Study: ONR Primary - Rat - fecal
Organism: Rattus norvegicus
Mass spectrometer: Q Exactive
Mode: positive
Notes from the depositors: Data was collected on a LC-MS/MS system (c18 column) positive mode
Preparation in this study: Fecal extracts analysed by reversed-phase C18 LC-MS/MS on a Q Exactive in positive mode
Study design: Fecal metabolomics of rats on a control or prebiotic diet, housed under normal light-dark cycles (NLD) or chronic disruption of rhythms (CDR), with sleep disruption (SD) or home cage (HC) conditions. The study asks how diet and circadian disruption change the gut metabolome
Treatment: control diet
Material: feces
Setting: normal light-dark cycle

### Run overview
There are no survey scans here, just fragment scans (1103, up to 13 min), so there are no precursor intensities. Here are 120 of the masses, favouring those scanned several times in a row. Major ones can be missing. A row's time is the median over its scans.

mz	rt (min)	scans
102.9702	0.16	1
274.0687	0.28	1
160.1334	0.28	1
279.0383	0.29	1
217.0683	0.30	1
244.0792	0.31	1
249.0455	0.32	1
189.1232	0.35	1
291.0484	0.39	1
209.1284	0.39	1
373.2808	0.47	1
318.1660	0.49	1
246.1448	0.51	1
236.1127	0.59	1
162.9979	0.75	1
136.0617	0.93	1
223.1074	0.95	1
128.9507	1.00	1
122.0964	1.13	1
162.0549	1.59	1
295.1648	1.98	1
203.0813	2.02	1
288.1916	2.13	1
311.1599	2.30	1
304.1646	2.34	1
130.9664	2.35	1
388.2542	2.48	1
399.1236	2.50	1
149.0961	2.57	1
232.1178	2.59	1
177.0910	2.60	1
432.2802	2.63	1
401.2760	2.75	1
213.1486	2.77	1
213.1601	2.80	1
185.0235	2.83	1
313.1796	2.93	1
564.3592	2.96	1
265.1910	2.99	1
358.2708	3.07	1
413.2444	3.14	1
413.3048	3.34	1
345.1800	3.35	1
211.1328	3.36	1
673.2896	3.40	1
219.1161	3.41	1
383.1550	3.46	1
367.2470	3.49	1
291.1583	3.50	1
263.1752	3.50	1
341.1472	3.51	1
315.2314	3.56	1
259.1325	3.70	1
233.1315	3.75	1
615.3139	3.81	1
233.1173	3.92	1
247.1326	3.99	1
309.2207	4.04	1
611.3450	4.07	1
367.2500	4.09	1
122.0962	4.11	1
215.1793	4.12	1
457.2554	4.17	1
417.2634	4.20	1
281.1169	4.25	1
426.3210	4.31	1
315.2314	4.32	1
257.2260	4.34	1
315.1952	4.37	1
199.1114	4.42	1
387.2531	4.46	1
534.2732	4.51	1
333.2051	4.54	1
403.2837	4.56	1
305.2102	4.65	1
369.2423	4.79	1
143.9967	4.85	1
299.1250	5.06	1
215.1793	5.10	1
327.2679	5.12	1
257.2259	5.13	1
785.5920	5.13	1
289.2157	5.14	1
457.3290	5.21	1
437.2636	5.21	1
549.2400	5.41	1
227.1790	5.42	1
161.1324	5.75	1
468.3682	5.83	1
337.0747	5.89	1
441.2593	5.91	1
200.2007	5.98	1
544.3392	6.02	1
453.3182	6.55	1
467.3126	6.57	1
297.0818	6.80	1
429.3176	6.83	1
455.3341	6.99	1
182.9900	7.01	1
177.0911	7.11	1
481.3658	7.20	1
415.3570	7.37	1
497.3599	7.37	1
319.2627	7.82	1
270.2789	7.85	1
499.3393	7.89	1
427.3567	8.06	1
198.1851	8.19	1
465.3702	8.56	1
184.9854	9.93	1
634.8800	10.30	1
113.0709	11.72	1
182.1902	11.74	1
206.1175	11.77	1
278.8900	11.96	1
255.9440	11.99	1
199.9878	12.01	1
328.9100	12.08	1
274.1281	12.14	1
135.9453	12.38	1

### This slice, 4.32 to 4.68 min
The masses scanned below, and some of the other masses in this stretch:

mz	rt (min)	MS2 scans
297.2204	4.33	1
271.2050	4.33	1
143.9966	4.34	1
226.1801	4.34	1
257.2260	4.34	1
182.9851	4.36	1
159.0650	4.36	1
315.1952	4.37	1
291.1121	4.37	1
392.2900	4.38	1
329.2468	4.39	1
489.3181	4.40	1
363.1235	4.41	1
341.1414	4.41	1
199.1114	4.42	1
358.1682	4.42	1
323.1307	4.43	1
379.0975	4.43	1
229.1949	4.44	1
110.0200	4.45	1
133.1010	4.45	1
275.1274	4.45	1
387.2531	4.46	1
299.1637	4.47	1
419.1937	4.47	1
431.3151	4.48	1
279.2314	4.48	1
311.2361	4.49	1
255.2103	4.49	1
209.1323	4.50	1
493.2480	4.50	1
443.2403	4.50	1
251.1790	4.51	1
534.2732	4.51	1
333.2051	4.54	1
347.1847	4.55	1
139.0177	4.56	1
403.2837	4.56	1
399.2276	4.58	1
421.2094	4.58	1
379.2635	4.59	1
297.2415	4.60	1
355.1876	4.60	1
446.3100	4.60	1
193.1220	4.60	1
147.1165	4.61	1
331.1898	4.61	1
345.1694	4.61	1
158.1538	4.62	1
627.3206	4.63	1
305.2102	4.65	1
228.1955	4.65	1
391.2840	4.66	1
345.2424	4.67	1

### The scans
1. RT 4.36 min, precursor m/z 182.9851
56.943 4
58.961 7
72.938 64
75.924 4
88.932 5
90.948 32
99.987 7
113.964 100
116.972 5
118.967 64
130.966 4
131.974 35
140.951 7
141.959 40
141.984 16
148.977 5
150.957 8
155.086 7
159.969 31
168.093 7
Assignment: Reads as inorganic or metal-containing ion.

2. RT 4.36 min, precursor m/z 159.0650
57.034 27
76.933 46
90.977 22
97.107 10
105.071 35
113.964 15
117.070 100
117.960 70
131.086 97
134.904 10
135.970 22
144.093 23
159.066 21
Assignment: Tentative composition C7H11O4+. This scan alone may not settle the call.

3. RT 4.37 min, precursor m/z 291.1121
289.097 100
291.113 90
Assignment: Tentative composition C18H15N2O2+. This scan alone may not settle the call.

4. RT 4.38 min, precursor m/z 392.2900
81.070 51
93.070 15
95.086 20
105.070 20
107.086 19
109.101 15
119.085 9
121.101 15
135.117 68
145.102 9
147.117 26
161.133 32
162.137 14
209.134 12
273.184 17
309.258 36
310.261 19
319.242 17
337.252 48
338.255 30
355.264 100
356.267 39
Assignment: Ranked ion formulas (unconfirmed): C22H38N3O3+ 0.82. If right, neutral C22H37N3O3, [M+H]+. If C22H38N3O3+: fragments: 273.184 C18H25O2+, 161.133 C12H17+, 147.117 C11H15+, 145.102 C11H13+, 135.117 C10H15+, 121.101 C9H13+, 119.085 C9H11+, 109.101 C8H13+, 107.086 C8H11+, 105.070 C8H9+, 95.086 C7H11+, 93.070 C7H9+, 81.070 C6H9+.

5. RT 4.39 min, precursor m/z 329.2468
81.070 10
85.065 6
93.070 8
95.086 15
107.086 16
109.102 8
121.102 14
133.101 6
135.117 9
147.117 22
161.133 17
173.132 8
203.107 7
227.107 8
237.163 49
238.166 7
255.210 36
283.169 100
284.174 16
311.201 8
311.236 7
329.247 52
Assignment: Low-mass fragments fit 173.132 C13H17+, 161.133 C12H17+, 147.117 C11H15+, 135.117 C10H15+, 133.101 C10H13+, 121.102 C9H13+, 109.102 C8H13+, 107.086 C8H11+, 95.086 C7H11+, 93.070 C7H9+, 85.065 C5H9O+, 81.070 C6H9+.

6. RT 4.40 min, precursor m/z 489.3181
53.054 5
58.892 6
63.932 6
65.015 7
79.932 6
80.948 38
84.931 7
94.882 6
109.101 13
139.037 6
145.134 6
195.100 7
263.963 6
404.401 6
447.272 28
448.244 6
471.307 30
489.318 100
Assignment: The ion is C27H46NaO6+. This scan alone may not settle the call.

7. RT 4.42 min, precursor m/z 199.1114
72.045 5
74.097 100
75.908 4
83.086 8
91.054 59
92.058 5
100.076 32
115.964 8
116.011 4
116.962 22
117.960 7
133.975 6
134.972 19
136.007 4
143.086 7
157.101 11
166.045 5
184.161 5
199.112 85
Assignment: The ion is C14H15O+.

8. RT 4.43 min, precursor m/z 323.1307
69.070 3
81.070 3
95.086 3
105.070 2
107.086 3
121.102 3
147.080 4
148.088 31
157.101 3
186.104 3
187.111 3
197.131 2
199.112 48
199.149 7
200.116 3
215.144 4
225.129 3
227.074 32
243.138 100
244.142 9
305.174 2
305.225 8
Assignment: Ranked ion formulas (unconfirmed): C17H23O4S+ 0.35.

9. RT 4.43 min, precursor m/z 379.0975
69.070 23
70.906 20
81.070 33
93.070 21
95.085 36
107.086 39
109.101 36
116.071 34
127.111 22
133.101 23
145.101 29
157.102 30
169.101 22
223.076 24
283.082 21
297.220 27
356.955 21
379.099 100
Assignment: Ion C17H24KO5S+, likely [M+K]+ of C17H24O5S; structure open. This ion alone may not settle the call.
Peak formulas, by exact mass: 379.099 C17H24KO5S+ precursor | 223.076 C15H11O2+ | 169.101 C13H13+ | 157.102 C12H13+ | 145.101 C11H13+ | 133.101 C10H13+ | 127.111 C8H15O+ | 109.101 C8H13+ | 107.086 C8H11+ | 95.085 C7H11+ | 93.070 C7H9+ | 81.070 C6H9+ | 69.070 C5H9+

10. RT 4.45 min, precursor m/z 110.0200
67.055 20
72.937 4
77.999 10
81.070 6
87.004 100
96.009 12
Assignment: No annotation.

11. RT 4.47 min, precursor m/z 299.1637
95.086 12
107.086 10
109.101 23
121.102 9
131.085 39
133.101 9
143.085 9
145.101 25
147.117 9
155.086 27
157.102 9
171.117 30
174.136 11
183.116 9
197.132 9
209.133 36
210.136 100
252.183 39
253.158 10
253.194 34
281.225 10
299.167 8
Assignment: The ion is C19H23O3+. This scan alone may not settle the call.
Peak formulas, by exact mass: 299.167 C19H23O3+ precursor | 253.158 C18H21O+ (CH2O2 lost) | 209.133 C16H17+ (C3H6O3 lost) | 197.132 C15H17+ (C4H6O3 lost) | 183.116 C14H15+ (C5H8O3 lost) | 171.117 C13H15+ (C6H8O3 lost) | 157.102 C12H13+ (C7H10O3 lost) | 155.086 C12H11+ (C7H12O3 lost) | 147.117 C11H15+ (C8H8O3 lost) | 145.101 C11H13+ (C8H10O3 lost) | 143.085 C11H11+ (C8H12O3 lost) | 133.101 C10H13+ (C9H10O3 lost) | 131.085 C10H11+ (C9H12O3 lost) | 121.102 C9H13+ (C10H10O3 lost) | 109.101 C8H13+ (C11H10O3 lost) | 107.086 C8H11+ (C11H12O3 lost) | 95.086 C7H11+

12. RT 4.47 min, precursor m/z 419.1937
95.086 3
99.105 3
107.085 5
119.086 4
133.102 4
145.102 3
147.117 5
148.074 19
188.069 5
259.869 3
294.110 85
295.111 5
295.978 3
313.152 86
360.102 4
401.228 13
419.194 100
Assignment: Ion C23H28N2NaO4+, likely [M+Na]+ of C23H28N2O4; structure open. This scan alone may not settle the call.
Peak formulas, by exact mass: 419.194 C23H28N2NaO4+ precursor | 313.152 C16H22N2NaO3+ (C7H6O lost) | 294.110 C16H17NNaO3+ (C7H11NO lost) | 188.069 C9H11NNaO2+ | 148.074 C7H11NNaO+ | 147.117 C11H15+ | 133.102 C10H13+ | 119.086 C9H11+ | 107.085 C8H11+

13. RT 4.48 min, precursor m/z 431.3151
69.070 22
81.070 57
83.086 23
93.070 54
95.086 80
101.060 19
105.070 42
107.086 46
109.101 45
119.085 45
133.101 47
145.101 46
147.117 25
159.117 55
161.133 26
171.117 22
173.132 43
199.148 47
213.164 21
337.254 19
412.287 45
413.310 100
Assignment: The ion is C27H43O4+. Likely class: Steroids and steroid derivatives.
Peak formulas, by exact mass: 337.254 C24H33O+ | 213.164 C16H21+ | 199.148 C15H19+ | 173.132 C13H17+ | 171.117 C13H15+ | 161.133 C12H17+ | 159.117 C12H15+ | 147.117 C11H15+ | 145.101 C11H13+ | 133.101 C10H13+ | 119.085 C9H11+ | 109.101 C8H13+ | 107.086 C8H11+ | 105.070 C8H9+ | 101.060 C5H9O2+ | 95.086 C7H11+ | 93.070 C7H9+ | 83.086 C6H11+ | 81.070 C6H9+ | 69.070 C5H9+

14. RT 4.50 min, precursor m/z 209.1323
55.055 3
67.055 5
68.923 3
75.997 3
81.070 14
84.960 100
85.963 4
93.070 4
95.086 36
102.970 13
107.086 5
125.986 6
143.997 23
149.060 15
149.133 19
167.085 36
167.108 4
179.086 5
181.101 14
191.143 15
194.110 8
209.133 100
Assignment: The ion is C16H17+.

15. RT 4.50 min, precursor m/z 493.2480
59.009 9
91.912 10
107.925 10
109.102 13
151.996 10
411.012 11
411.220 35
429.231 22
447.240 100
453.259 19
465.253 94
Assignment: Precursor loses CO to 465.253. Low-mass fragments fit 109.102 C8H13+.

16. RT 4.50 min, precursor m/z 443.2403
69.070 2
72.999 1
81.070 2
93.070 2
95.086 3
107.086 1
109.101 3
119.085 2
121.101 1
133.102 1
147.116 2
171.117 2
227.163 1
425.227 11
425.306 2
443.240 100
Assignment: Ion C24H36NaO6+, likely [M+Na]+ of C24H36O6; structure open.
Peak formulas, by exact mass: 443.240 C24H36NaO6+ precursor | 171.117 C13H15+ | 147.116 C11H15+ | 121.101 C9H13+ | 119.085 C9H11+ | 109.101 C8H13+ | 107.086 C8H11+ | 95.086 C7H11+ | 93.070 C7H9+ | 81.070 C6H9+ | 69.070 C5H9+

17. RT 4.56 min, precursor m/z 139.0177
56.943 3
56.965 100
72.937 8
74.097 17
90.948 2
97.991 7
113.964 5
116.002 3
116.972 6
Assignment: Reads as inorganic or metal-containing ion.

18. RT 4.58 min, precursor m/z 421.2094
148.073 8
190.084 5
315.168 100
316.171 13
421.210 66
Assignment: Ion C23H30N2NaO4+, likely [M+Na]+ of C23H30N2O4; structure open.
Peak formulas, by exact mass: 421.210 C23H30N2NaO4+ precursor | 315.168 C16H24N2NaO3+ (C7H6O lost) | 190.084 C9H13NNaO2+ | 148.073 C7H11NNaO+

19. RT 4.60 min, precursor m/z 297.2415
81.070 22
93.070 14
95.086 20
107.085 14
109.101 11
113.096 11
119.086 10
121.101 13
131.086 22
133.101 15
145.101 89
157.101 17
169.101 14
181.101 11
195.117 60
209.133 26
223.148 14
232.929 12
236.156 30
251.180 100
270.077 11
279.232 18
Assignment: The ion is C18H33O3+.

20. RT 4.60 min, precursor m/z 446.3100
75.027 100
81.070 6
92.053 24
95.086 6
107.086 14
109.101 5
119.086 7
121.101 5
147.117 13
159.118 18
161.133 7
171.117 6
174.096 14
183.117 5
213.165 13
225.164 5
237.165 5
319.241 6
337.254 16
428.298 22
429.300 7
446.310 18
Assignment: Tentative composition C27H44NO2S+.
Possible structures (probability): CSCCNC(=O)CCC(C)C1CCC2C3C(O)C(O)C4CC(O)CCC4(C)C3CCC12C as [M+H-2H2O]+, p=0.17 | CSCCNC(=O)CCC(C)C1CCC2C3C(O)CC4CC(=O)CCC4(C)C3CCC12C as [M+H-H2O]+ (in silico), p=0.06 | something else, p=0.77
Peak formulas, by exact mass: 446.310 C27H44NO2S+ precursor | 428.298 C27H42NOS+ (H2O lost) | 337.254 C24H33O+ | 237.165 C18H21+ | 225.164 C17H21+ | 213.165 C16H21+ | 183.117 C14H15+ | 174.096 C8H16NOS+ | 171.117 C13H15+ | 161.133 C12H17+ | 159.118 C12H15+ | 147.117 C11H15+ | 121.101 C9H13+ | 119.086 C9H11+ | 109.101 C8H13+ | 107.086 C8H11+ | 95.086 C7H11+ | 92.053 C3H10NS+ | 81.070 C6H9+ | 75.027 C3H7S+

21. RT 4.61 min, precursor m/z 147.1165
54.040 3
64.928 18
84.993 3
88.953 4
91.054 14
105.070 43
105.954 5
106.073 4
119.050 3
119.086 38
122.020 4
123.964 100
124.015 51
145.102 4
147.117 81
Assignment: Tentative composition C11H15+.

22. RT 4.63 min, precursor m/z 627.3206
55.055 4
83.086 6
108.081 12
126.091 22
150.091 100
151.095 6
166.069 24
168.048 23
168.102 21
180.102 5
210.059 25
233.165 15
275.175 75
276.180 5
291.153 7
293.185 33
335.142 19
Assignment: Tentative composition C33H47N4O6S+.
Peak formulas, by exact mass: 293.185 C16H25N2O3+ | 291.153 C16H23N2OS+ | 275.175 C16H23N2O2+ | 233.165 C14H21N2O+ | 210.059 C10H12NO2S+ | 180.102 C10H14NO2+ | 168.102 C9H14NO2+ | 168.048 C8H10NOS+ | 166.069 C9H12NS+ | 150.091 C9H12NO+ | 126.091 C7H12NO+ | 108.081 C7H10N+ | 83.086 C6H11+ | 55.055 C4H7+

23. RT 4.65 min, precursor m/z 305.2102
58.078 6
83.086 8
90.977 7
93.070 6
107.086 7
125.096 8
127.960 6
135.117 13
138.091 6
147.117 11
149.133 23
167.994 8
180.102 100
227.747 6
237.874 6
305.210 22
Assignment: The ion is C19H29O3+. This scan alone may not settle the call. Some main peaks are unassigned, so the spectrum may be mixed.

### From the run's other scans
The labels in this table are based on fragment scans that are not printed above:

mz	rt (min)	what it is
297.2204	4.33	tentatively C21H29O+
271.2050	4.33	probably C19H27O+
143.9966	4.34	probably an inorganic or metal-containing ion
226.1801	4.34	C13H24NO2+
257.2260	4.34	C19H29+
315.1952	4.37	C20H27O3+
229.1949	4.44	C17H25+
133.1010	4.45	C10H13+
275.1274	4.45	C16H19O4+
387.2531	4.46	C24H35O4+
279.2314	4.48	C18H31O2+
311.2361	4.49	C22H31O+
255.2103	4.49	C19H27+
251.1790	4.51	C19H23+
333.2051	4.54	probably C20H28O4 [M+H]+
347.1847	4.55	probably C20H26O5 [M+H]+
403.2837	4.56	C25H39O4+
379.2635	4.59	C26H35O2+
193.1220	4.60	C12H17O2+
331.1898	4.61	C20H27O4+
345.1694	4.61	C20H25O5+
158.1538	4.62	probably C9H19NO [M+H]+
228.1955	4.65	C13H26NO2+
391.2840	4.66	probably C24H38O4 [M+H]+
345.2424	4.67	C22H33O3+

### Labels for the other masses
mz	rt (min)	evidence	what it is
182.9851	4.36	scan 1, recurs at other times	probably an inorganic or metal-containing ion (perhaps background, or a peak's tail)
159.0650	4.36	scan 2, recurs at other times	tentatively C7H11O4+ (perhaps background, or a peak's tail)
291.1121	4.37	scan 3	tentatively C18H15N2O2+
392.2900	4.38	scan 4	unassigned
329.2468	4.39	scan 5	unassigned
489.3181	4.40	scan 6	probably C27H46NaO6+
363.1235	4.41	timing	probably [M+Na]+ of the molecule that gives 379.0975 (C17H24O5S)
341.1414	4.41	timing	probably [M+H]+ of the molecule that gives 379.0975 (C17H24O5S)
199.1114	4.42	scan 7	probably C14H15O+
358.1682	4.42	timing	probably [M+NH4]+ of the molecule that gives 379.0975 (C17H24O5S)
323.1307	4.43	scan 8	unassigned
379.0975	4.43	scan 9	probably C17H24O5S [M+K]+
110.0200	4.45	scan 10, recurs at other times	unassigned (perhaps background, or a peak's tail)
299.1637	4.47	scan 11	probably C19H23O3+
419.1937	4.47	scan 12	probably C23H28N2O4 [M+Na]+
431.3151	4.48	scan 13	C27H43O4+
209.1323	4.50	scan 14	probably C16H17+
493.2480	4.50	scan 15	unassigned
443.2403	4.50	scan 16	probably C24H36O6 [M+Na]+
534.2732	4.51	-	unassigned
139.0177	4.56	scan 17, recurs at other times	probably an inorganic or metal-containing ion (perhaps background, or a peak's tail)
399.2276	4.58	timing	probably [M+H]+ of the molecule that gives 421.2094 (C23H30N2O4)
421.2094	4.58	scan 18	probably C23H30N2O4 [M+Na]+
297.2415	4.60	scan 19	probably C18H33O3+
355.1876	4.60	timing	probably [M+Na]+ of the molecule that gives 333.2051 (C20H28O4)
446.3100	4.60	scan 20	tentatively C27H44NO2S+
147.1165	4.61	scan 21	tentatively C11H15+
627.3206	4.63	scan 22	tentatively C33H47N4O6S+
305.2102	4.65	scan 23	probably C19H29O3+ (the spectrum may be mixed)

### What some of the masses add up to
- At 4.43 min, 4 masses probably come from one molecule, C17H24O5S: 379.0975 [M+K]+, 341.1414 [M+H]+, 363.1235 [M+Na]+ and 358.1682 [M+NH4]+.
- At 4.54 min, 2 masses probably come from one molecule, C20H28O4: 333.2051 [M+H]+ and 355.1876 [M+Na]+.
- At 4.58 min, 2 masses probably come from one molecule, C23H30N2O4: 421.2094 [M+Na]+ and 399.2276 [M+H]+.